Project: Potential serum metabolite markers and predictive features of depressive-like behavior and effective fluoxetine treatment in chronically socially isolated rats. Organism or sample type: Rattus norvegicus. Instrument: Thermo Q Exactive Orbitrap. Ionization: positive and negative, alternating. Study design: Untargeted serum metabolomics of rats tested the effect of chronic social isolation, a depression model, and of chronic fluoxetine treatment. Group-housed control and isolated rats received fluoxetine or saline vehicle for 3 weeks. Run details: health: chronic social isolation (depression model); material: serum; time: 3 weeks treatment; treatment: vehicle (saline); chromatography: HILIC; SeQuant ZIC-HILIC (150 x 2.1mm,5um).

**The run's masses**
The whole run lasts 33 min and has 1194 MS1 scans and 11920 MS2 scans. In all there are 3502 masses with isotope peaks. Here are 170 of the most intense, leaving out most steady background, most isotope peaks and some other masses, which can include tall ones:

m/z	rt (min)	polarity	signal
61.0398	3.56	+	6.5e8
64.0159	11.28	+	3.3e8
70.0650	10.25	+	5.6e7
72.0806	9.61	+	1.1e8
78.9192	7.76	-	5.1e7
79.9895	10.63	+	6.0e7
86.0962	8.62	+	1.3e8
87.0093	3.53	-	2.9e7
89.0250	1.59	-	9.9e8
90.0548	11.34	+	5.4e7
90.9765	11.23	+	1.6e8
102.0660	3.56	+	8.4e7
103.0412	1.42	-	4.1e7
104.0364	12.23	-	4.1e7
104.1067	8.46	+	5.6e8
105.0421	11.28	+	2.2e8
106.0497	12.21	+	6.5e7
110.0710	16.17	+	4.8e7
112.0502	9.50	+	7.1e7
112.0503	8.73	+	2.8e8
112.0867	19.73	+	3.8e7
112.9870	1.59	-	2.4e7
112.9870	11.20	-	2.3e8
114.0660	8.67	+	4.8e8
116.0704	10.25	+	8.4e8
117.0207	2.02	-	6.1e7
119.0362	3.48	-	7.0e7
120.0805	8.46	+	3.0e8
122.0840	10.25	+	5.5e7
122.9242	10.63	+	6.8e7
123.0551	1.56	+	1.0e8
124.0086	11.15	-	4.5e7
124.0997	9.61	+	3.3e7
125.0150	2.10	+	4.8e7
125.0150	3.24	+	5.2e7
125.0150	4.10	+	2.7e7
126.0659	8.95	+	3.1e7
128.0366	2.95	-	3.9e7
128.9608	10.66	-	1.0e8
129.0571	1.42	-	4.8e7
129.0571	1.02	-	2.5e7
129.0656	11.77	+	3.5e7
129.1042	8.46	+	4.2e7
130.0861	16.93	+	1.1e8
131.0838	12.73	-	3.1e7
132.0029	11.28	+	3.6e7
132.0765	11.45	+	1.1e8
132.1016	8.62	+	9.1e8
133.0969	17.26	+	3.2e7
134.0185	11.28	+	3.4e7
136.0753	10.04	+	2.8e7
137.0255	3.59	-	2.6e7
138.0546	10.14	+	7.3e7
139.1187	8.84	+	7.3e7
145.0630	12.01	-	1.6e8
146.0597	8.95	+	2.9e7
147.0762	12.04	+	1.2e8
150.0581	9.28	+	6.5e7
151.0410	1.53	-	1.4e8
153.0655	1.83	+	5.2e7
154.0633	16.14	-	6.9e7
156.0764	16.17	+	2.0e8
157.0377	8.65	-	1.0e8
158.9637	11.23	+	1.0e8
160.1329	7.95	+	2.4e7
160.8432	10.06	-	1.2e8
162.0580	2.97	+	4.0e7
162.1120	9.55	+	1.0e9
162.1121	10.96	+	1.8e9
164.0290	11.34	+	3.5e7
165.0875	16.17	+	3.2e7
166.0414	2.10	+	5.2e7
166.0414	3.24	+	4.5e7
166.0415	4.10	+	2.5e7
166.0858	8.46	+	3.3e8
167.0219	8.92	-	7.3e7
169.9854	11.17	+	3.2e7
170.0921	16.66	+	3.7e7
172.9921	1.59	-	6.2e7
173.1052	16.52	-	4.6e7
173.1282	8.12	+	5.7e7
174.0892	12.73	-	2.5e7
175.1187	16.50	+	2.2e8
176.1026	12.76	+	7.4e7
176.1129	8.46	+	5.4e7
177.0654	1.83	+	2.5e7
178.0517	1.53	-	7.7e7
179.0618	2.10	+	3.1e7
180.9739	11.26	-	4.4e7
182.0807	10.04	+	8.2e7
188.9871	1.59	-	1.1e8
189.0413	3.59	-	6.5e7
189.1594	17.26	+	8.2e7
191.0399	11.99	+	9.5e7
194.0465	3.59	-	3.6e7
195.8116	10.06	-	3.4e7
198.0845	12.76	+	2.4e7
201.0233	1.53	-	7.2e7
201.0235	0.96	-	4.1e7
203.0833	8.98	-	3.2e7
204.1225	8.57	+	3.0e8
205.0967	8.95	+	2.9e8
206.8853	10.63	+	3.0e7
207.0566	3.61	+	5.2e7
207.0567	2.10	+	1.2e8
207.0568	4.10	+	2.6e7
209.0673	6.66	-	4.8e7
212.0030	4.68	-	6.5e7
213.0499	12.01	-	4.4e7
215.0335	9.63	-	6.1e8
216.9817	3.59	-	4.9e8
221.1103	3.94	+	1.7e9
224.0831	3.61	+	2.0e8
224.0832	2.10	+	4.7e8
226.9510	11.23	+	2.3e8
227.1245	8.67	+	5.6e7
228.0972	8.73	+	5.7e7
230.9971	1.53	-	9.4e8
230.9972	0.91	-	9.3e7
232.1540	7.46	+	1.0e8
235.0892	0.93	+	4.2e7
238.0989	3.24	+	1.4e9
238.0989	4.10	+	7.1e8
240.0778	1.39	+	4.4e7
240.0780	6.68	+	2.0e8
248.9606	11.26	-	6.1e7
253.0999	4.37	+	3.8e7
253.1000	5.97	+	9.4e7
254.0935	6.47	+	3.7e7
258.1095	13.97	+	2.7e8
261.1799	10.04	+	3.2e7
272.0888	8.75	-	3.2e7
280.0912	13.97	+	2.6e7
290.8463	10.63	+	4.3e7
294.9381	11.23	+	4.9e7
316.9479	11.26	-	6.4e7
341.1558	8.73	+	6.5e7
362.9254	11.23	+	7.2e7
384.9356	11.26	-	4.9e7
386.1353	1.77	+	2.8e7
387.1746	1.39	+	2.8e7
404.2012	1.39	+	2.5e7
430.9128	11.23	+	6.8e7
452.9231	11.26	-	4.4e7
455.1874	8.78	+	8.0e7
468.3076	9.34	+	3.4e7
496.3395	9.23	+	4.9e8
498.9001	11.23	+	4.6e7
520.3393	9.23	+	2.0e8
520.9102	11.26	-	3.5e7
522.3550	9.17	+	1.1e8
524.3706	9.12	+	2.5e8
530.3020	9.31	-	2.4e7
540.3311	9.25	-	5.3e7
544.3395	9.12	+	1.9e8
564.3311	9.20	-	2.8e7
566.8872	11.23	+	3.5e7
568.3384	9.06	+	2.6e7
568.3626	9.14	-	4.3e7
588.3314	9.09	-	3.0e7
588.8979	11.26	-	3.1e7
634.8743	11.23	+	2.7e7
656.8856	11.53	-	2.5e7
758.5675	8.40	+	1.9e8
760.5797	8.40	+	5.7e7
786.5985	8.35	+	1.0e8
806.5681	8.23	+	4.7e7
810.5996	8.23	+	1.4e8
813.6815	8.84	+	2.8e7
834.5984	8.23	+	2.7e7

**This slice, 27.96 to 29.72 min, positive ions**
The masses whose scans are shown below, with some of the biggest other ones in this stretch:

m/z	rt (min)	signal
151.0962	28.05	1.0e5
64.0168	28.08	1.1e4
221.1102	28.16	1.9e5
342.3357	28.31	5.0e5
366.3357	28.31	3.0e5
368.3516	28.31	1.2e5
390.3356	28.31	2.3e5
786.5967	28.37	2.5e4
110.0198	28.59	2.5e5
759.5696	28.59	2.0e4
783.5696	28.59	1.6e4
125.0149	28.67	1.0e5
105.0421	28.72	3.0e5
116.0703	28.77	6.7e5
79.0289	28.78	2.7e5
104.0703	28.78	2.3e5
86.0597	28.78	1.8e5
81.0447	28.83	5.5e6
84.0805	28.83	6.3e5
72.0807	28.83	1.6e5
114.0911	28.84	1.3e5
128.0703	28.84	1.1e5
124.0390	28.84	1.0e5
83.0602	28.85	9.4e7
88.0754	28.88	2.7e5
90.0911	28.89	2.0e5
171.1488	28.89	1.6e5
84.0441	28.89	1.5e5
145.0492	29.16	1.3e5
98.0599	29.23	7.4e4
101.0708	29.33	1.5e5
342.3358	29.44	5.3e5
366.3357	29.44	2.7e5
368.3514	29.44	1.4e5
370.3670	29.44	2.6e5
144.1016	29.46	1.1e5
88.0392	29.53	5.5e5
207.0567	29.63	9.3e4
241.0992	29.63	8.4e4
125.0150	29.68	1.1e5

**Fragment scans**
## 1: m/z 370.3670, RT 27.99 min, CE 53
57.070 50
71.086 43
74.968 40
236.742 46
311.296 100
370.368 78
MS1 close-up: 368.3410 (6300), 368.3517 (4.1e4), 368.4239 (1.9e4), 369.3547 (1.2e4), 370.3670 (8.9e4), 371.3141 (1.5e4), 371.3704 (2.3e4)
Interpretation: Composition C23H48NO2+; not identified further. Estimated probability 0.94.
Fragment ions:
  370.368 C23H48NO2+ precursor
  311.296 C20H39O2+ (loss of C3H9N)
  71.086 C5H11+
  57.070 C4H9+

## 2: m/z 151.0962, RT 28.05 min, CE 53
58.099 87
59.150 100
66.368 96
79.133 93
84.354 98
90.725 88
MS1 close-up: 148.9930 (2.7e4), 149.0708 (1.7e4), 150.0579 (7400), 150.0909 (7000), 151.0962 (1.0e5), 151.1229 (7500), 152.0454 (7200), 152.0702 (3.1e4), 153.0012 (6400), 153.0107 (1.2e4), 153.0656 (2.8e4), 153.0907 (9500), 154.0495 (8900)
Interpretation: Ion formula probably C6H15O4+. A better scan would help confirm this. Much of the strong signal is not assigned to this ion.

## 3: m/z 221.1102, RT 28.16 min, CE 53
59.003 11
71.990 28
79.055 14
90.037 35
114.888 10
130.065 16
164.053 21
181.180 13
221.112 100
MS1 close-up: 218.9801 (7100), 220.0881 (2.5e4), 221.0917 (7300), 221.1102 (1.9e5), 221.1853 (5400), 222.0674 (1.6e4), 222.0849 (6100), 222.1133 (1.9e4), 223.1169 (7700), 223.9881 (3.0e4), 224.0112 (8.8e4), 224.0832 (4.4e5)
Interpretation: [M+H]+ of C12H16N2S; probably Xylazine, Cc1cccc(C)c1NC1=NCCCS1 or a near isomer. Estimated probability 0.89.
Fragment ions:
  221.112 C12H17N2S+ precursor
  164.053 C9H10NS+ (loss of C3H7N)
  130.065 C9H8N+ (loss of C3H9NS)
  90.037 C3H8NS+
  79.055 C6H7+
  71.990 C2H2NS+
Candidates for C12H16N2S [M+H]+, with the chance of each:
  Xylazine, Cc1cccc(C)c1NC1=NCCCS1 (0.44)
  something else (0.56)

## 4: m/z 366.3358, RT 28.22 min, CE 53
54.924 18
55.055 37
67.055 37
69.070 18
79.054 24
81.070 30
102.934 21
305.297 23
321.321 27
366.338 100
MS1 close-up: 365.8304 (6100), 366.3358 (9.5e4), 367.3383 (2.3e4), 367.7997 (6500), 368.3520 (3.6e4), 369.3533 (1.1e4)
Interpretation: Composition C23H44NO2+; not identified further. Estimated probability 0.99.
Fragment ions:
  366.338 C23H44NO2+ precursor
  81.070 C6H9+
  79.054 C6H7+
  69.070 C5H9+
  67.055 C5H7+
  55.055 C4H7+

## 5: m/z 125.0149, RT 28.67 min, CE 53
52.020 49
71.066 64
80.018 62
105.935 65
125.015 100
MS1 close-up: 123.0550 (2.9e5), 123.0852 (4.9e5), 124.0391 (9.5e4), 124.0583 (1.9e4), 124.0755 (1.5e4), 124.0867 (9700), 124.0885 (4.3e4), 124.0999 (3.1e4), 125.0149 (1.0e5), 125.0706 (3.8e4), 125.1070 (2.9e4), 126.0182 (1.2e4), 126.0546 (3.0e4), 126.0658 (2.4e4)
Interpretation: Composition C7H6Cl+; not identified further. Possibly formed in the source.

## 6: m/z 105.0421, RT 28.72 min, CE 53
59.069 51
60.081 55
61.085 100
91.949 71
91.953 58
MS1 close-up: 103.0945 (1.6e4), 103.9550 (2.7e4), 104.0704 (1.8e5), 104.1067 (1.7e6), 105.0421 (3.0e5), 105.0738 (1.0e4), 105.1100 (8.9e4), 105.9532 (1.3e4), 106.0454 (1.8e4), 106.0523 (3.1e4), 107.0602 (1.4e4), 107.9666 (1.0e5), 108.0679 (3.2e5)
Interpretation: Composition C4H6N2Na+; not identified further. This ion alone may not settle the call. Much of the strong signal is not assigned to this ion.

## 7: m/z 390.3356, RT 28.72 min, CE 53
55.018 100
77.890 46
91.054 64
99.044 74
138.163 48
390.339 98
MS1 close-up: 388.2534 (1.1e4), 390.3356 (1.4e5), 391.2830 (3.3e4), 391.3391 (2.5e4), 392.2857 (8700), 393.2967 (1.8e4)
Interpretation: Ion formula probably C25H44NO2+. Estimated probability 0.88.
Fragment ions:
  390.339 C25H44NO2+ precursor
  99.044 C5H7O2+
  91.054 C7H7+
  55.018 C3H3O+
Candidates for C25H43NO2 [M+H]+, with the chance of each:
  N-benzyl-12-hydroxyoctadecanamide, CCCCCCC(O)CCCCCCCCCCC(=O)NCc1ccccc1 (0.05)
  2-amino-1-phenylmethoxyoctadec-4-en-3-ol, CCCCCCCCCCCCCC=CC(O)C(N)COCc1ccccc1 (0.04)
  CCCCCC(O)CCCCCCCCCCCC(=O)NCc1ccccc1 (in silico) (0.03)
  something else (0.88)

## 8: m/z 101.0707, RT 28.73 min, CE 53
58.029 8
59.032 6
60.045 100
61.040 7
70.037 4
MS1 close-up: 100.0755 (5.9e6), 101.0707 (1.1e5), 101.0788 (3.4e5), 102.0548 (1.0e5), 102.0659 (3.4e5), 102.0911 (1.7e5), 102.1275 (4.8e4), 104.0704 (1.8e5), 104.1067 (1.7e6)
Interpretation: Candidate ion formulas, none certain: C4H9N2O+ 0.67. If right, neutral C4H8N2O, [M+H]+. Assuming C4H9N2O+: assigned product ions: 60.045 C2H6NO+, 58.029 C2H4NO+. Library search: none. The spectrum may be mixed.

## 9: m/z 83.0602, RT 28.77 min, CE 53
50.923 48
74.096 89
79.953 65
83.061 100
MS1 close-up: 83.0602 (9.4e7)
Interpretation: Ion formula probably C4H7N2+. Much of the strong signal is not assigned to this ion.

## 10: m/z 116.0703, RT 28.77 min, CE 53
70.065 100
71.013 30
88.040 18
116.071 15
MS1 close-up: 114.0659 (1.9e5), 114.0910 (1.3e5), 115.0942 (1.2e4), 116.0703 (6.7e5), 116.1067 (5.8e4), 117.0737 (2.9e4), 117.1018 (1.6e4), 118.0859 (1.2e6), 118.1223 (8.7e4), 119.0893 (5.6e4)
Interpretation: [M+H]+ of C5H9NO2; best candidate, uncertain: Proline, O=C(O)C1CCCN1. Estimated probability 0.59.
Fragment ions:
  116.071 C5H10NO2+ precursor
  88.040 C3H6NO2+ (loss of C2H4)
  71.013 C3H3O2+ (loss of C2H7N)
  70.065 C4H8N+ (loss of CH2O2)
Candidates for C5H9NO2 [M+H]+, with the chance of each:
  Proline, O=C(O)C1CCCN1 (0.59)
  something else (0.41)

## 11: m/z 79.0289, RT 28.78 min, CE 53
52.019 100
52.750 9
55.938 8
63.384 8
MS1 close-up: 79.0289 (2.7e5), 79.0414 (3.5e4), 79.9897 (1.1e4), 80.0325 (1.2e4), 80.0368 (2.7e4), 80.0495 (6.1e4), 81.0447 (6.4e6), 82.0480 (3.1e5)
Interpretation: Composition C4H3N2+; not identified further. A better scan would help confirm this. Estimated probability 0.92.
Fragment ions:
  52.019 C3H2N+ (loss of HCN)
Candidates for C4H2N2 [M+H]+, with the chance of each:
  fumaronitrile, N#CC=CC#N (0.10)
  something else (0.90)

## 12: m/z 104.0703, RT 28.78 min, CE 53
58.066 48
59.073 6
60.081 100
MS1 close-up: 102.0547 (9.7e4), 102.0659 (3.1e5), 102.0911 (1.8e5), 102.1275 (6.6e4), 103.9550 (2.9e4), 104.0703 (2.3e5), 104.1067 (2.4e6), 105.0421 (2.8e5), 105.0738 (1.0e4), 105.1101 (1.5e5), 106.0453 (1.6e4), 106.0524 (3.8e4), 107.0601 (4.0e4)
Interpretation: Ion C4H10NO2+, likely [M+H]+ of C4H9NO2; structure open. Estimated probability 0.74. The spectrum may be mixed.
Fragment ions:
  60.081 C3H10N+ (loss of CO2)
  58.066 C3H8N+ (loss of CH2O2)

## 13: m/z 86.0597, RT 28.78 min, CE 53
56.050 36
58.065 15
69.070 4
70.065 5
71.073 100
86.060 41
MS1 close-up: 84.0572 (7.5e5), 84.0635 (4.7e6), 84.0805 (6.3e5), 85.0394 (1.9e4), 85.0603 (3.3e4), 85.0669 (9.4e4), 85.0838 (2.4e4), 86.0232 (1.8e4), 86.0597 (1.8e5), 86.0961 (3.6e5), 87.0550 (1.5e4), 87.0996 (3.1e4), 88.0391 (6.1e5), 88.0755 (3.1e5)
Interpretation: Ion C4H8NO+, likely [M+H]+ of C4H7NO; structure open. The spectrum may be mixed.

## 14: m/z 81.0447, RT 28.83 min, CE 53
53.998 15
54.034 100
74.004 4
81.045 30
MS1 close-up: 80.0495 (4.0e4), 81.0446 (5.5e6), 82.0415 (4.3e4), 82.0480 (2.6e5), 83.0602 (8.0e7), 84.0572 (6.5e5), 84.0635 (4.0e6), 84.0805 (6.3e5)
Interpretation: Ion C4H5N2+, likely [M+H]+ of C4H4N2; structure open. Estimated probability 0.83.
Fragment ions:
  81.045 C4H5N2+ precursor
  54.034 C3H4N+ (loss of HCN)
Candidates for C4H4N2 [M+H]+, with the chance of each:
  Pyrimidine, c1cncnc1 (0.41)
  Pyrazine, c1cnccn1 (0.26)
  Pyridazine, c1ccnnc1 (0.08)
  something else (0.25)

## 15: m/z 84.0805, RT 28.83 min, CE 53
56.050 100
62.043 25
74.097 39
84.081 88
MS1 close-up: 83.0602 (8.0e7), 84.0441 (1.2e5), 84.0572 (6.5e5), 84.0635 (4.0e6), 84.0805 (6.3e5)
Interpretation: Ion C5H10N+, likely [M+H]+ of C5H9N; structure open. Estimated probability 0.77. The spectrum may be mixed.
Fragment ions:
  84.081 C5H10N+ precursor
  56.050 C3H6N+ (loss of C2H4)
Candidates for C5H9N [M+H]+, with the chance of each:
  Pentanenitrile, CCCCC#N (0.33)
  2-Methylbutyronitrile, CCC(C)C#N (0.05)
  1-methyl-1-azaspiro[2.2]pentane, CN1CC12CC2 (0.04)
  something else (0.58)

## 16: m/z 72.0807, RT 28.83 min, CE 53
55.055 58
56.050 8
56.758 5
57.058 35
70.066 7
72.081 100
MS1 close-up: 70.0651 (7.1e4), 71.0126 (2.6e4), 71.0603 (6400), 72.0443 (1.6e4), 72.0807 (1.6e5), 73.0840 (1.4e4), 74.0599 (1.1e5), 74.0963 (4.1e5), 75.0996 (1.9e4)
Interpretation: Composition C4H10N+; not identified further. Estimated probability 1.00.
Fragment ions:
  72.081 C4H10N+ precursor
  56.050 C3H6N+ (loss of CH4)
  55.055 C4H7+ (loss of NH3)

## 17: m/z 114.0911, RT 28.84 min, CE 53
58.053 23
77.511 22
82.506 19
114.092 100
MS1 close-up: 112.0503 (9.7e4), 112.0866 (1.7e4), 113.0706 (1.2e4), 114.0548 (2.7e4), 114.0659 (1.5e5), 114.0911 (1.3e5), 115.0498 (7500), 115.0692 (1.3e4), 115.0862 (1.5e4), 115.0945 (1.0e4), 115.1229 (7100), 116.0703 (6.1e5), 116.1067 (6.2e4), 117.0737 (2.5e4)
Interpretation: Ion formula probably C6H12NO+. A better scan would help confirm this. The spectrum may be mixed.

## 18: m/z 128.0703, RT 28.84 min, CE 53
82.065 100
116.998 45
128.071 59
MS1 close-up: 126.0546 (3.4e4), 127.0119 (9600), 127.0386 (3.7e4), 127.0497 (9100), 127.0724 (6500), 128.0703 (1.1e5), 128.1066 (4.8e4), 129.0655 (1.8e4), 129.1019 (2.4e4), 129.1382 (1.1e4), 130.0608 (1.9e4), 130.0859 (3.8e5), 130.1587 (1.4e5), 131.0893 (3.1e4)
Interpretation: Composition C6H10NO2+; not identified further. A better scan would help confirm this. Estimated probability 0.98.
Fragment ions:
  128.071 C6H10NO2+ precursor
  82.065 C5H8N+ (loss of CH2O2)
Candidates, with the chance of each:
  O=C(O)C1=NCCCC1 as [M+H]+ (0.28)
  Isoguvacine, O=C(O)C1=CCNCC1 as [M+H]+ (0.06)
  O=C(O)C1CCC(O)CN1 as [M+H-H2O]+ (0.04)
  4-Methylene-proline, C=C1CNC(C(=O)O)C1 as [M+H]+ (0.04)
  something else (0.58)

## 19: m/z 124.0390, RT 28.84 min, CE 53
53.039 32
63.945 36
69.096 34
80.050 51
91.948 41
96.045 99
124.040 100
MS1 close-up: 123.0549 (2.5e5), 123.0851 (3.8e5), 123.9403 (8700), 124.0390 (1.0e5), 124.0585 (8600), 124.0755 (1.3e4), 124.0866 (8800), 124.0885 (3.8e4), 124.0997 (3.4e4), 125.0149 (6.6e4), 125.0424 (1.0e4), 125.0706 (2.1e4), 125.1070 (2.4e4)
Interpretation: Ion C6H6NO2+, likely [M+H]+ of C6H5NO2; structure open. Estimated probability 0.96.
Fragment ions:
  124.040 C6H6NO2+ precursor
  96.045 C5H6NO+ (loss of CO)
  80.050 C5H6N+ (loss of CO2)
  53.039 C4H5+ (loss of C2HNO2)
Candidates for C6H5NO2 [M+H]+, with the chance of each:
  nicotinic acid, O=C(O)c1cccnc1 (0.49)
  Isonicotinic acid, O=C(O)c1ccncc1 (0.22)
  something else (0.29)

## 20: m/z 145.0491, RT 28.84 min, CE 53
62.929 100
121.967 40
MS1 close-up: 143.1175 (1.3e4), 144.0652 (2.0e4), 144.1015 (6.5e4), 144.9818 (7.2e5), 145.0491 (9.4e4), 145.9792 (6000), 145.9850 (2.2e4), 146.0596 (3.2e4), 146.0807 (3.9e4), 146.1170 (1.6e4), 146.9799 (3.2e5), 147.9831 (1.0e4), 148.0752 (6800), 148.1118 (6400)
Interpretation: Ion formula probably C6H9O4+. Much of the strong signal is not assigned to this ion. The spectrum may be mixed.

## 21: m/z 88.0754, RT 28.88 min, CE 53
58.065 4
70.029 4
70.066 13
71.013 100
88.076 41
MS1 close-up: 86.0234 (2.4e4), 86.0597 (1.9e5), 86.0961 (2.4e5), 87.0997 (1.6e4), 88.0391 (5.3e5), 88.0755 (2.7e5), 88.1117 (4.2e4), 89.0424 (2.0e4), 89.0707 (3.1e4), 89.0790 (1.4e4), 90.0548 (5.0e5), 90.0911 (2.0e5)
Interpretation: Ion C4H10NO+, likely [M+H]+ of C4H9NO; structure open. Much of the strong signal is not assigned to this ion. The spectrum may be mixed.

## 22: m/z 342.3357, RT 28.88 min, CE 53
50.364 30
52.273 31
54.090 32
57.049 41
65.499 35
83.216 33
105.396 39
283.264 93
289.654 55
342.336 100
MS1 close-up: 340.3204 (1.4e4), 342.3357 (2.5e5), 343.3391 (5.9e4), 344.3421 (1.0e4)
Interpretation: Composition C21H44NO2+; not identified further. A better scan would help confirm this. Much of the strong signal is not assigned to this ion.

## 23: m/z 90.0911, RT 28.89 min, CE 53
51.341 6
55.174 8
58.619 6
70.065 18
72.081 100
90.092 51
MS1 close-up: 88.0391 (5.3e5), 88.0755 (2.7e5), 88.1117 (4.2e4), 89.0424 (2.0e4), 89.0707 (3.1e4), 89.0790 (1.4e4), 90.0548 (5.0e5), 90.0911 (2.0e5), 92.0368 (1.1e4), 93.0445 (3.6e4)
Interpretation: Tentatively Dimethylethanolamine, CN(C)CCO or a related isomer (C4H11NO, [M+H]+). Estimated probability 0.52. The spectrum may be mixed.
Fragment ions:
  90.092 C4H12NO+ precursor
  72.081 C4H10N+ (loss of H2O)
Candidates for C4H11NO [M+H]+, with the chance of each:
  Dimethylethanolamine, CN(C)CCO (0.45)
  something else (0.55)

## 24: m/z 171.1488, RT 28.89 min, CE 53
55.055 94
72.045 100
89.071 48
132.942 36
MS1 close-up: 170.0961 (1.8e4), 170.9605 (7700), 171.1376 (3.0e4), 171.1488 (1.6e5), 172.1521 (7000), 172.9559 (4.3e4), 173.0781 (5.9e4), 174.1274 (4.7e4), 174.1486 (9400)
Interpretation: Ion C9H19N2O+, likely [M+H]+ of C9H18N2O; structure open. Estimated probability 0.90. Class: Organic carbonic acids and derivatives.
Fragment ions:
  89.071 C3H9N2O+ (loss of C6H10)
  72.045 C3H6NO+ (loss of C6H13N)
  55.055 C4H7+
Candidates for C9H18N2O [M+H]+, with the chance of each:
  3-Cyclohexyl-1,1-dimethylurea, CN(C)C(=O)NC1CCCCC1 (0.28)
  1-Cyclohexyl-3-ethylurea, CCNC(=O)NC1CCCCC1 (0.07)
  something else (0.65)

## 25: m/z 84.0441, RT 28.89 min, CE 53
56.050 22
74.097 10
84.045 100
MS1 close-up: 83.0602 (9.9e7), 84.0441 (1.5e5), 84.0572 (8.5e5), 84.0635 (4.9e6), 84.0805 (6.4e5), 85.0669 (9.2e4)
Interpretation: Ion C4H6NO+, likely [M+H]+ of C4H5NO; structure open. Estimated probability 0.82. The spectrum may be mixed.
Fragment ions:
  84.045 C4H6NO+ precursor
  56.050 C3H6N+ (loss of CO)

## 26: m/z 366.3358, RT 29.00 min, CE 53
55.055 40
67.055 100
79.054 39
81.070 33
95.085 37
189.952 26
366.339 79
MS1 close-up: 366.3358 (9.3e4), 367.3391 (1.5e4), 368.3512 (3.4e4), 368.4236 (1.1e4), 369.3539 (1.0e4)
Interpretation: Composition C23H44NO2+; not identified further. Estimated probability 0.99.
Fragment ions:
  366.339 C23H44NO2+ precursor
  95.085 C7H11+
  81.070 C6H9+
  79.054 C6H7+
  67.055 C5H7+
  55.055 C4H7+

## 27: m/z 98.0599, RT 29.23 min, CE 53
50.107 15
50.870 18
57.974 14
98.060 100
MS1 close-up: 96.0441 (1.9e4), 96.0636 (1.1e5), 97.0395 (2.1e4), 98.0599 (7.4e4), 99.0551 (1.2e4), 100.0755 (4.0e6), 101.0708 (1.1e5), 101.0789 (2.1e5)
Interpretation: Ion formula probably C5H8NO+. A better scan would help confirm this.

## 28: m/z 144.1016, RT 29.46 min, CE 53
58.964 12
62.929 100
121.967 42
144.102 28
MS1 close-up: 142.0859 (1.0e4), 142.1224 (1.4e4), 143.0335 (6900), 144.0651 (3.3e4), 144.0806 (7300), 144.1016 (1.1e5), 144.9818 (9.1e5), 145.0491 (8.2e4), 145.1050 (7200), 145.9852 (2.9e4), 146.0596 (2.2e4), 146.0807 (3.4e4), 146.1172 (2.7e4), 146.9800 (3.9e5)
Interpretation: Composition C7H14NO2+; not identified further. Much of the strong signal is not assigned to this ion.

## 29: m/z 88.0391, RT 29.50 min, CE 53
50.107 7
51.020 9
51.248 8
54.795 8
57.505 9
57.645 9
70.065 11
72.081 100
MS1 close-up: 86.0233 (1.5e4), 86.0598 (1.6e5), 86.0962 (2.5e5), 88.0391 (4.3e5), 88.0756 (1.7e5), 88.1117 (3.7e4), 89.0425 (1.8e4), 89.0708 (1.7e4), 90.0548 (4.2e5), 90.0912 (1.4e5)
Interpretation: Composition C3H6NO2+; not identified further. Much of the strong signal is not assigned to this ion.

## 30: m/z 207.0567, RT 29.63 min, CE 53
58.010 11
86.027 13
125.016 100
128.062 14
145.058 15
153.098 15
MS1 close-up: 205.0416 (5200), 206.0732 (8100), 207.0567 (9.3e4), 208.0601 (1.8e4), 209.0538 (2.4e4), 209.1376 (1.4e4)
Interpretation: Composition C12H12ClO+; not identified further. This ion alone may not settle the call. Estimated probability 0.97.
Fragment ions:
  128.062 C10H8+•
  125.016 C7H6Cl+ (loss of C5H6O)

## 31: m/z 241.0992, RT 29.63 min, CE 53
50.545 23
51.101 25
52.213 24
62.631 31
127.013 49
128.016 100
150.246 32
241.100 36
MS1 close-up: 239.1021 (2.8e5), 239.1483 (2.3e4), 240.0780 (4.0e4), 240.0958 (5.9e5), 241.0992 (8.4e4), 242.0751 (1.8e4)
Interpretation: Ion formula probably C11H15N2O4+. The selected precursor is its M+2 isotope peak.

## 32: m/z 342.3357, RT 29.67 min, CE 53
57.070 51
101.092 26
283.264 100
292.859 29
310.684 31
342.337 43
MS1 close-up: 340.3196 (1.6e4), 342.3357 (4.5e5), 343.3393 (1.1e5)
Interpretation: Composition C21H44NO2+; not identified further. Estimated probability 0.96.
Fragment ions:
  342.337 C21H44NO2+ precursor
  283.264 C18H35O2+ (loss of C3H9N)
  57.070 C4H9+
Candidates for C21H44NO2 [M]+, with the chance of each:
  hexadecanoylcholine, CCCCCCCCCCCCCCCC(=O)OCC[N+](C)(C)C (0.28)
  something else (0.72)

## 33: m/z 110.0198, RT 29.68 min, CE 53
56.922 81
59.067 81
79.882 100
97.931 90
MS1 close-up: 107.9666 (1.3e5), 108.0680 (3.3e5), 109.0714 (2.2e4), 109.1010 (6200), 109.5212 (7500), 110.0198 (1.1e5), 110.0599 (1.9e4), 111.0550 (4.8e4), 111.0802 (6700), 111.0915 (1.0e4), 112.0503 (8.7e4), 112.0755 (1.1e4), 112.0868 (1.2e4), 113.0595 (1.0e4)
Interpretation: Likely inorganic or metal-containing ion. Estimated probability 0.65.

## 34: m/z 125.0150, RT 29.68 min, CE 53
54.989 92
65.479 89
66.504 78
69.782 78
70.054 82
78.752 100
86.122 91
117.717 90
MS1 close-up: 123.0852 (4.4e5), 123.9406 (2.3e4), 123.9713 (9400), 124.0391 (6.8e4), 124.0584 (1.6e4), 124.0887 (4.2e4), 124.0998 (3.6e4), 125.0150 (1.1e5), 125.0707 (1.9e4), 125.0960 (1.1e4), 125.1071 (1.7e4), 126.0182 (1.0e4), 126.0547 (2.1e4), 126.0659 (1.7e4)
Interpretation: Composition C7H6Cl+; not identified further. Possibly formed in the source. Much of the strong signal is not assigned to this ion.

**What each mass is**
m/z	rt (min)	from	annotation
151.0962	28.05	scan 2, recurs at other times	tentatively C6H15O4+ (the spectrum may be mixed) (perhaps background, or a peak's tail)
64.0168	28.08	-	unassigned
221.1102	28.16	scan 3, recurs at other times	likely Xylazine or an isomer, C12H16N2S [M+H]+ (perhaps background, or a peak's tail)
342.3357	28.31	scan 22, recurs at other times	probably C21H44NO2+ (the spectrum may be mixed) (perhaps background, or a peak's tail)
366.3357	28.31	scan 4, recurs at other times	C23H44NO2+ (perhaps background, or a peak's tail)
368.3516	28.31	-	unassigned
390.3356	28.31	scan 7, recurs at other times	tentatively C25H44NO2+ (perhaps background, or a peak's tail)
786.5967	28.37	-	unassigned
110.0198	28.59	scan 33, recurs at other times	probably an inorganic or metal-containing ion (perhaps background, or a peak's tail)
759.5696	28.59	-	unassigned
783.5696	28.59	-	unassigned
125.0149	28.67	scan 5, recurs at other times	probably C7H6Cl+ (perhaps background, or a peak's tail)
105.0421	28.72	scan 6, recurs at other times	probably C4H6N2Na+ (the spectrum may be mixed) (perhaps background, or a peak's tail)
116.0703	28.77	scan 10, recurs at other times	tentatively Proline, C5H9NO2 [M+H]+ (perhaps background, or a peak's tail)
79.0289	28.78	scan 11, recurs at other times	probably C4H3N2+ (perhaps background, or a peak's tail)
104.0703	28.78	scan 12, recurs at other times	probably C4H9NO2 [M+H]+ (the spectrum may be mixed) (perhaps background, or a peak's tail)
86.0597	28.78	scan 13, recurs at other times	probably C4H7NO [M+H]+ (the spectrum may be mixed) (perhaps background, or a peak's tail)
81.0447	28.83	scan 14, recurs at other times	probably C4H4N2 [M+H]+ (perhaps background, or a peak's tail)
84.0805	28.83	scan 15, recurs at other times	probably C5H9N [M+H]+ (the spectrum may be mixed) (perhaps background, or a peak's tail)
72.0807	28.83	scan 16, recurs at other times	C4H10N+ (perhaps background, or a peak's tail)
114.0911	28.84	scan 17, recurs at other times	tentatively C6H12NO+ (the spectrum may be mixed) (perhaps background, or a peak's tail)
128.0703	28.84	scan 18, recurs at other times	probably C6H10NO2+ (perhaps background, or a peak's tail)
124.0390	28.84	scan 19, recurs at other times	probably C6H5NO2 [M+H]+ (perhaps background, or a peak's tail)
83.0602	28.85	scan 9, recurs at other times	tentatively C4H7N2+ (the spectrum may be mixed) (perhaps background, or a peak's tail)
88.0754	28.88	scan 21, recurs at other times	probably C4H9NO [M+H]+ (the spectrum may be mixed) (perhaps background, or a peak's tail)
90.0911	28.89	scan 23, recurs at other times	tentatively Dimethylethanolamine or an isomer, C4H11NO [M+H]+ (the spectrum may be mixed) (perhaps background, or a peak's tail)
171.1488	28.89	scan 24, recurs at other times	probably C9H18N2O [M+H]+ (perhaps background, or a peak's tail)
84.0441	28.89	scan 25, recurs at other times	probably C4H5NO [M+H]+ (the spectrum may be mixed) (perhaps background, or a peak's tail)
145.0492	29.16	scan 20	tentatively C6H9O4+ (the spectrum may be mixed)
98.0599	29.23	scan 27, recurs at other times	tentatively C5H8NO+ (perhaps background, or a peak's tail)
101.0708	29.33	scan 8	unassigned
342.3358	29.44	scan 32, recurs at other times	C21H44NO2+ (perhaps background, or a peak's tail)
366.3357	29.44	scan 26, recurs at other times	C23H44NO2+ (perhaps background, or a peak's tail)
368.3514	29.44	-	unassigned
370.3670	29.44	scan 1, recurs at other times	C23H48NO2+ (perhaps background, or a peak's tail)
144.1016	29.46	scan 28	probably C7H14NO2+ (the spectrum may be mixed)
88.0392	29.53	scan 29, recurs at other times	probably C3H6NO2+ (the spectrum may be mixed) (perhaps background, or a peak's tail)
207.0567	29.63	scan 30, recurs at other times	probably C12H12ClO+ (perhaps background, or a peak's tail)
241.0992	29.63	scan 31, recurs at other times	perhaps an isotope peak of C11H15N2O4+ (perhaps background, or a peak's tail)
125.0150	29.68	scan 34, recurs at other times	probably C7H6Cl+ (the spectrum may be mixed) (perhaps background, or a peak's tail)